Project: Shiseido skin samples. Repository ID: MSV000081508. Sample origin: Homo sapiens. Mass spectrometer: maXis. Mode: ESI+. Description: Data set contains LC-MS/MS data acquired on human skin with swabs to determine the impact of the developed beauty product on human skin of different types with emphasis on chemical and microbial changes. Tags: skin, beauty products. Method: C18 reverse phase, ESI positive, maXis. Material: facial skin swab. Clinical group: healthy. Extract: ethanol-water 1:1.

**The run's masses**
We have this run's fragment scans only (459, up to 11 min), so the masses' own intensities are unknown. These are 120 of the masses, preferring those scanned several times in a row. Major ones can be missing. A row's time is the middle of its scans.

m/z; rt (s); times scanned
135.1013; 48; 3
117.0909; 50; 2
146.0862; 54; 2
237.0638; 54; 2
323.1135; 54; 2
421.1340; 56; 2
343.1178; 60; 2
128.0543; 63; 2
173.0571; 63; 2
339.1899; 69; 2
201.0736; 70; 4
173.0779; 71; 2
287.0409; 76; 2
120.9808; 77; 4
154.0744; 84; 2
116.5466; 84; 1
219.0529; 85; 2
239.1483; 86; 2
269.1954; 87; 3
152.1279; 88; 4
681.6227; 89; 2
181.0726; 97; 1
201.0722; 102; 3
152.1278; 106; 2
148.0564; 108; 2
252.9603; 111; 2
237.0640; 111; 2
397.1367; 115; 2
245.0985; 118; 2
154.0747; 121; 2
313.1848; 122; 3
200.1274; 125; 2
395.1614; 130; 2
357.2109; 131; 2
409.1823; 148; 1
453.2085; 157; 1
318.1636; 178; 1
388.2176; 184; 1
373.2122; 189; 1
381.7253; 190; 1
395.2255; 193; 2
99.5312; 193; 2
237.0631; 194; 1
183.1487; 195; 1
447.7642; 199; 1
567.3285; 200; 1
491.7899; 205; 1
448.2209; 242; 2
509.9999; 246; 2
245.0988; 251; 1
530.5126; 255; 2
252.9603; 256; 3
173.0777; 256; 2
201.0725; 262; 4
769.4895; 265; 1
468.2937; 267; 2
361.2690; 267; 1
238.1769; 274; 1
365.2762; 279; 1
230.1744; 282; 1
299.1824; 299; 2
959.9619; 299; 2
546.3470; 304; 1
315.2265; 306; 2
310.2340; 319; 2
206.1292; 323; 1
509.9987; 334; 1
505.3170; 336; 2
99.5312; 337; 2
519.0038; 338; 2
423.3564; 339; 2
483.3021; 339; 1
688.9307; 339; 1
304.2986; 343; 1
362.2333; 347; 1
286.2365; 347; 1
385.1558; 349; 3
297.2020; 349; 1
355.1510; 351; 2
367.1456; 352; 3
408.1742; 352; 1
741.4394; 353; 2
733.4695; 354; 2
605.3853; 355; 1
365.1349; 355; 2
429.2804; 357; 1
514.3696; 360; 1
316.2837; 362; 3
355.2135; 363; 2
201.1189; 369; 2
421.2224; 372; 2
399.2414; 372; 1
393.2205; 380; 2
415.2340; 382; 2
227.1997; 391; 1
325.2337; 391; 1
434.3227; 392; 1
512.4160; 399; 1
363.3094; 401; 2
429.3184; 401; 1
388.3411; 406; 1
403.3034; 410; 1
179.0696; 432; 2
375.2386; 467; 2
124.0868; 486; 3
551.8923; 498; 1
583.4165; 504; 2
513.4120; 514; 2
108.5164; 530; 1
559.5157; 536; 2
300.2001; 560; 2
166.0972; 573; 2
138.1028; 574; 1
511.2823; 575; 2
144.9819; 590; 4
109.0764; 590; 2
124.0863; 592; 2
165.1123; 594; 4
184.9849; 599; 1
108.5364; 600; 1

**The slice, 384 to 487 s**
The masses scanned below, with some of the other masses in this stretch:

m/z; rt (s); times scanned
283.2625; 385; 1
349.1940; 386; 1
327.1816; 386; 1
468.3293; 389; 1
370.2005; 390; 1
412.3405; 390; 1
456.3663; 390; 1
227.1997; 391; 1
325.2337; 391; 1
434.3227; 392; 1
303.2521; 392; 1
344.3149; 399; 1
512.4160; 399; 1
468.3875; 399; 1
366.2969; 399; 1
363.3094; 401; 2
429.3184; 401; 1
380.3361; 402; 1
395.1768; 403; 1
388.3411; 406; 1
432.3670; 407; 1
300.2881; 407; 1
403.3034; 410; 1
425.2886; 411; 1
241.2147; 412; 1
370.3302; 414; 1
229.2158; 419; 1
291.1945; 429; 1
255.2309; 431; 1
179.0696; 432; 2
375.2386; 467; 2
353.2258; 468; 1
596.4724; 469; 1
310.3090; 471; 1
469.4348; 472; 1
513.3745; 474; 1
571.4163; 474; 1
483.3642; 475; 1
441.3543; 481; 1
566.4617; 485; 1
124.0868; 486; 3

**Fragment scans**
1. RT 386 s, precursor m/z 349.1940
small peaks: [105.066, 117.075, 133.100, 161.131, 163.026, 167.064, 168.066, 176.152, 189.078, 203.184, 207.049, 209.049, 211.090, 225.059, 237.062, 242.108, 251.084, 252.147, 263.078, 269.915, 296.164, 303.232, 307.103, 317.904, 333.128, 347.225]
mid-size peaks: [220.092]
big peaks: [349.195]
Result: Formula candidates: C19H29N2O2S+ 0.09.

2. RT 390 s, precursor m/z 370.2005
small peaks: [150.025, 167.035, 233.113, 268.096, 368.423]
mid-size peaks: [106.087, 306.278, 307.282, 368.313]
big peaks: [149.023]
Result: Ion formula C22H28NO4+; adduct and structure open. This scan alone may not settle the call. Confidence 0.96.
Peak assignments: 106.087 = C4H12NO2+; 149.023 = C8H5O3+; 167.035 = C8H7O4+; 268.096 = C16H14NO3+

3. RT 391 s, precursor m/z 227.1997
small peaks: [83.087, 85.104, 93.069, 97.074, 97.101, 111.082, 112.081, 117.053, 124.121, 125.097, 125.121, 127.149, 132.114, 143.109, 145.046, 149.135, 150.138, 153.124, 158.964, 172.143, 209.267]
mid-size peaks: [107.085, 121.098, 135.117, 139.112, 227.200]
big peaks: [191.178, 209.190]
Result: [M+H]+ of C14H26O2; a weak lead is delta-Tetradecalactone, CCCCCCCCCC1CCCC(=O)O1 or something close to it. Confidence 0.51.
Ranked candidates for C14H26O2 [M+H]+: 0.36 delta-Tetradecalactone, CCCCCCCCCC1CCCC(=O)O1; 0.07 gamma-Tetradecalactone, CCCCCCCCCCC1CCC(=O)O1; 0.04 8-heptyloxocan-2-one, CCCCCCCC1CCCCCC(=O)O1; 0.53 none of these
Peak assignments: 83.087 = C6H11+; 93.069 = C7H9+; 97.101 = C7H13+; 107.085 = C8H11+; 111.082 = C7H11O+; 125.097 = C8H13O+; 127.149 = C9H19+; 139.112 = C9H15O+ (C5H12O lost); 143.109 = C8H15O2+ (C6H12 lost); 191.178 = C14H23+ (2 H2O lost); 209.190 = C14H25O+ (H2O lost); 227.200 = C14H27O2+ precursor

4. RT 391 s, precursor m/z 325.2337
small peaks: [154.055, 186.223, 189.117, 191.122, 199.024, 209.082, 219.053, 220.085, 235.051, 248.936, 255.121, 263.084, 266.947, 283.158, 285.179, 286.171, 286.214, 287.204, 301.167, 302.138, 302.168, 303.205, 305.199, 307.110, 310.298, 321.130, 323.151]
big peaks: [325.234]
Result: Ion formula C17H34NaO4+; adduct and structure open. Another ion of the same compound would help confirm this.

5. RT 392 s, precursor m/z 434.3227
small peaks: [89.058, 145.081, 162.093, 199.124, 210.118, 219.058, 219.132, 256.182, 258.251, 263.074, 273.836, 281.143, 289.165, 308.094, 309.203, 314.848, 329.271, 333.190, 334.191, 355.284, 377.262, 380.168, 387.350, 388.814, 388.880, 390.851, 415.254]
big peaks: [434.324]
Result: Ion formula C24H45NNaO4+; adduct and structure open. Another ion of the same compound would help confirm this.

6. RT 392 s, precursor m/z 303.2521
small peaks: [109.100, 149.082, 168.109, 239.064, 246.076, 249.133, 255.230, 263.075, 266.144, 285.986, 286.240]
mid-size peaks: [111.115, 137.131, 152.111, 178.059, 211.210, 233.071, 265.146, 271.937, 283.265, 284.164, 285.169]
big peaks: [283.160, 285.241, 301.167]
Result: Tentative composition C17H35O4+. Much of the strong signal is not assigned to this ion.

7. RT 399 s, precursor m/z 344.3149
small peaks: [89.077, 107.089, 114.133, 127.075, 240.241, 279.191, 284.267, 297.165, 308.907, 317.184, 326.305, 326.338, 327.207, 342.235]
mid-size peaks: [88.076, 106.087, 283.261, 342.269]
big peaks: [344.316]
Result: Tentative composition C20H42NO3+. This scan alone may not settle the call. Confidence 0.85.
Ranked candidates for C20H41NO3 [M+H]+: 0.13 N-[2-(2-hydroxyethoxy)ethyl]hexadecanamide, CCCCCCCCCCCCCCCC(=O)NCCOCCO; 0.87 none of these
Peak assignments: 88.076 = C4H10NO+; 106.087 = C4H12NO2+; 127.075 = C7H11O2+; 283.261 = C18H35O2+ (C2H7NO lost); 326.305 = C20H40NO2+ (H2O lost); 344.316 = C20H42NO3+ precursor

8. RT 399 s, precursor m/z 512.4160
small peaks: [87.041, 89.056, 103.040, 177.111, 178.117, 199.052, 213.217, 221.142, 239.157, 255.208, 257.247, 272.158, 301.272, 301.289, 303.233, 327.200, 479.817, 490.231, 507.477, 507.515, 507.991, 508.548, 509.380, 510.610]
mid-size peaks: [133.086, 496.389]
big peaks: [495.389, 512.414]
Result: Ion formula C26H58NO8+; adduct and structure open. Confidence 0.97. Likely class: Organooxygen compounds. This scan alone may not settle the call.
Peak assignments: 103.040 = C4H7O3+; 133.086 = C6H13O3+; 177.111 = C8H17O4+; 255.208 = C19H27+; 257.247 = C16H33O2+; 327.200 = C14H31O8+; 495.389 = C26H55O8+ (NH3 lost); 496.389 = C25H54NO8+ (CH4 lost); 512.414 = C26H58NO8+ precursor

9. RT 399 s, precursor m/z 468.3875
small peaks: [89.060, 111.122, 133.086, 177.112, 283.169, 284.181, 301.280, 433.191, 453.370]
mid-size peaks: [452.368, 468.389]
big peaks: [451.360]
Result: C24H54NO7+; most likely C24H50O7 as [M+NH4]+. No structure assigned. Confidence 0.88. Likely class: Organooxygen compounds. This scan alone may not settle the call.
Ranked candidates for C24H50O7 [M+NH4]+: 0.36 Hexaethylene glycol monododecyl ether, CCCCCCCCCCCCOCCOCCOCCOCCOCCOCCO; 0.03 CCCCCCCCCCC(C)OCCOCCOCCOCCOCCOCCO (in silico); 0.03 CCCCCCCC(CCCC)OCCOCCOCCOCCOCCOCCO; 0.58 none of these
Peak assignments: 451.360 = C24H51O7+ (NH3 lost); 468.389 = C24H54NO7+ precursor

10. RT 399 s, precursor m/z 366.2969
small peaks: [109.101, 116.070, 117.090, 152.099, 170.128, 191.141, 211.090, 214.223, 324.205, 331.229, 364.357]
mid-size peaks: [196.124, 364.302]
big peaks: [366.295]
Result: Tentative composition C20H41NNaO3+. Another ion of the same compound would help confirm this.

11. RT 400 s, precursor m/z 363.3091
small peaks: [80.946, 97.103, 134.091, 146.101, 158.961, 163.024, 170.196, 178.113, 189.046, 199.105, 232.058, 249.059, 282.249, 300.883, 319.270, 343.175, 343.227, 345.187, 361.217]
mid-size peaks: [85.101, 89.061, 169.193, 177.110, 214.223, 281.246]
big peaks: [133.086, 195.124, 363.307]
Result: Likely 3,6,9,12-Tetraoxatetracosan-1-ol, CCCCCCCCCCCCOCCOCCOCCOCCO or a close isomer (C20H42O5, [M+H]+). Confidence 0.75. Likely class: Organooxygen compounds.
Ranked candidates for C20H42O5 [M+H]+: 0.43 3,6,9,12-Tetraoxatetracosan-1-ol, CCCCCCCCCCCCOCCOCCOCCOCCO; 0.04 2-[2-[2-[2-(3-methylundecoxy)ethoxy]ethoxy]ethoxy]ethanol, CCCCCCCCC(C)CCOCCOCCOCCOCCO; 0.03 2-[2-[2-[2-(4-methylundecoxy)ethoxy]ethoxy]ethoxy]ethanol, CCCCCCCC(C)CCCOCCOCCOCCOCCO; 0.50 none of these
Peak assignments: 85.101 = C6H13+; 97.103 = C7H13+; 169.193 = C12H25+; 195.124 = C8H19O5+; 281.246 = C18H33O2+; 363.307 = C20H43O5+ precursor

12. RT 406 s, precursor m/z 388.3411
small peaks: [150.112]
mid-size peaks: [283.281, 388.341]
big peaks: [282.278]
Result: Tentative composition C22H46NO4+. Confidence 0.63.
Ranked candidates for C22H45NO4 [M+H]+: 0.15 N-[2-[2-(2-hydroxyethoxy)ethoxy]ethyl]hexadecanamide, CCCCCCCCCCCCCCCC(=O)NCCOCCOCCO; 0.85 none of these
Peak assignments: 150.112 = C6H16NO3+; 282.278 = C18H36NO+; 388.341 = C22H46NO4+ precursor

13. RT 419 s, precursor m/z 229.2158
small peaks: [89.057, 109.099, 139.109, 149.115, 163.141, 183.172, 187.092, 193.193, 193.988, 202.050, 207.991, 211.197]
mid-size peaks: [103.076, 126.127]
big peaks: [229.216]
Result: Ion formula C14H29O2+; adduct and structure open. This scan alone may not settle the call.

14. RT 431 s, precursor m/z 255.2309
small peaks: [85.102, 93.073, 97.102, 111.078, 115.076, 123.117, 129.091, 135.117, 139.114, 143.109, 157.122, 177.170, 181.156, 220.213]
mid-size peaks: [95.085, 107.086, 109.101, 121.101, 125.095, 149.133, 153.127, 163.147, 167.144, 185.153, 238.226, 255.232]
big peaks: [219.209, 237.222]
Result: Ion formula C16H31O2+; adduct and structure open. This scan alone may not settle the call. Confidence 0.98.
Ranked candidates for C16H30O2 [M+H]+: 0.13 5-hexadecanolide, CCCCCCCCCCCC1CCCC(=O)O1; 0.87 none of these
Peak assignments: 85.102 = C6H13+; 95.085 = C7H11+; 97.102 = C7H13+; 107.086 = C8H11+; 109.101 = C8H13+; 115.076 = C6H11O2+; 121.101 = C9H13+; 123.117 = C9H15+; 125.095 = C8H13O+; 129.091 = C7H13O2+; 135.117 = C10H15+; 143.109 = C8H15O2+; 153.127 = C10H17O+; 157.122 = C9H17O2+ (C7H14 lost); 167.144 = C11H19O+ (C5H12O lost); 185.153 = C11H21O2+ (C5H10 lost); 219.209 = C16H27+ (2 H2O lost); 237.222 = C16H29O+ (H2O lost); 255.232 = C16H31O2+ precursor

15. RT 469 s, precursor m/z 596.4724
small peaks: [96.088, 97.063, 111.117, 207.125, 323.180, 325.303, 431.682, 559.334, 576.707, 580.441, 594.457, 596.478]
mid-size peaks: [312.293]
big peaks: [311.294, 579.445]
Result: Tentative composition C31H66NO9+. Confidence 0.56.
Peak assignments: 111.117 = C8H15+; 311.294 = C20H39O2+; 312.293 = C19H38NO2+; 579.445 = C31H63O9+ (NH3 lost); 580.441 = C30H62NO9+ (CH4 lost); 596.478 = C31H66NO9+ precursor

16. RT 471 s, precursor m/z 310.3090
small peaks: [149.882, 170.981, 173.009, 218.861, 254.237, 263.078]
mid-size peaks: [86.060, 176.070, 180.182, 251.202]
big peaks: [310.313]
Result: Tentative composition C20H40NO+. This scan alone may not settle the call.

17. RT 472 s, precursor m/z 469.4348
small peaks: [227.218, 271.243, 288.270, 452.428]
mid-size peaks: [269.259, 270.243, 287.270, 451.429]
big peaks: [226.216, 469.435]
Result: Likely N-[2-[dodecanoyl(2-hydroxyethyl)amino]ethyl]dodecanamide, CCCCCCCCCCCC(=O)NCCN(CCO)C(=O)CCCCCCCCCCC or a close isomer (C28H56N2O3, [M+H]+). Confidence 0.72. Likely class: Fatty Acyls.
Peak assignments: 226.216 = C14H28NO+; 269.259 = C16H33N2O+; 270.243 = C16H32NO2+; 287.270 = C16H35N2O2+; 451.429 = C28H55N2O2+ (H2O lost); 469.435 = C28H57N2O3+ precursor

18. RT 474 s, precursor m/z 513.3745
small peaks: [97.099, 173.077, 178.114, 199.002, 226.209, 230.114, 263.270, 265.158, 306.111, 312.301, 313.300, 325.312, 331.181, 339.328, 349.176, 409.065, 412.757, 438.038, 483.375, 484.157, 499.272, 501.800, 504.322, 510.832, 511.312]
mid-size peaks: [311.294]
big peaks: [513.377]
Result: Ion formula C27H54NaO7+; adduct and structure open. Another ion of the same compound would help confirm this.

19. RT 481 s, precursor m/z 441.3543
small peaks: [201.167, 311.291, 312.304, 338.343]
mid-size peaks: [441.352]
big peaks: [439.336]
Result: Tentative composition C24H50NaO5+. Another ion of the same compound would help confirm this.

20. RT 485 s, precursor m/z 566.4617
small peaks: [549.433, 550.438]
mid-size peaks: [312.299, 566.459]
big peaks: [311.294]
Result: Likely CCCCCCCCCCCCCCCCCC(=O)OCCOCCOCCOCCOCCOCCO or a close isomer (C30H60O8, [M+NH4]+). Confidence 0.70.
Peak assignments: 311.294 = C20H39O2+; 549.433 = C30H61O8+ (NH3 lost); 550.438 = C29H60NO8+ (CH4 lost); 566.459 = C30H64NO8+ precursor

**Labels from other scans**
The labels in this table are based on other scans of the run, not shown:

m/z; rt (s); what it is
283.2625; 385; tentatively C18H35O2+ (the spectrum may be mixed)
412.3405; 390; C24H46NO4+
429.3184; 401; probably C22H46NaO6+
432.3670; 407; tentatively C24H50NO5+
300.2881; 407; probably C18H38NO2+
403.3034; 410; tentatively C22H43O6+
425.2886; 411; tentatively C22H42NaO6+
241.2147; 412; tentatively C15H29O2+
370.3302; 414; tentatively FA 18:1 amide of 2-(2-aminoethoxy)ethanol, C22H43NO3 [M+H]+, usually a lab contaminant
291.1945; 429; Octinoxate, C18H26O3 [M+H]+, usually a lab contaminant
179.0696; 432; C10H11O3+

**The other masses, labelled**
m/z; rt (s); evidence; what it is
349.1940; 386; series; probably a PEG-type polymer or detergent, in a series with steps of C2H4O
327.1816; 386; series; probably a PEG-type polymer or detergent, in a series with steps of C2H4O
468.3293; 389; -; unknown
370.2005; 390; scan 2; probably C22H28NO4+
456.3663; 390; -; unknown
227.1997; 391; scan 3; tentatively delta-Tetradecalactone or an isomer, C14H26O2 [M+H]+
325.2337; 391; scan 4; probably C17H34NaO4+
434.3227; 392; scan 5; probably C24H45NNaO4+
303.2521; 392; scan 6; tentatively C17H35O4+ (the spectrum may be mixed)
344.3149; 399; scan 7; tentatively C20H42NO3+
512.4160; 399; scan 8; probably C26H58NO8+
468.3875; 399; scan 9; probably C24H50O7 [M+NH4]+
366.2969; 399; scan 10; tentatively C20H41NNaO3+
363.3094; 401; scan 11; likely 3,6,9,12-Tetraoxatetracosan-1-ol or an isomer, C20H42O5 [M+H]+, usually a lab contaminant
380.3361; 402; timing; probably [M+NH4]+ of the molecule that gives 363.3094 (likely 3,6,9,12-Tetraoxatetracosan-1-ol or an isomer), usually a lab contaminant
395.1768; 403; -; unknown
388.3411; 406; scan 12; tentatively C22H46NO4+
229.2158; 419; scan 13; probably C14H29O2+
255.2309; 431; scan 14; probably C16H31O2+
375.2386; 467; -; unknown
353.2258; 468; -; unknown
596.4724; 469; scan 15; tentatively C31H66NO9+
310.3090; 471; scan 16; tentatively C20H40NO+
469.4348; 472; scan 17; likely N-[2-[dodecanoyl(2-hydroxyethyl)amino]ethyl]dodecanamide or an isomer, C28H56N2O3 [M+H]+, usually a lab contaminant
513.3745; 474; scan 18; probably C27H54NaO7+
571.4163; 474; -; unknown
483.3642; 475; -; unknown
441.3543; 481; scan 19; tentatively C24H50NaO5+
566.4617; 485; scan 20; likely CCCCCCCCCCCCCCCCCC(=O)OCCOCCOCCOCCOCCOCCO or an isomer, C30H60O8 [M+NH4]+, usually a lab contaminant
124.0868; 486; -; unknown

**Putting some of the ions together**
- At 401 s, 2 masses probably come from one molecule, likely 3,6,9,12-Tetraoxatetracosan-1-ol or an isomer (C20H42O5), usually a lab contaminant: 363.3094 [M+H]+ and 380.3361 [M+NH4]+.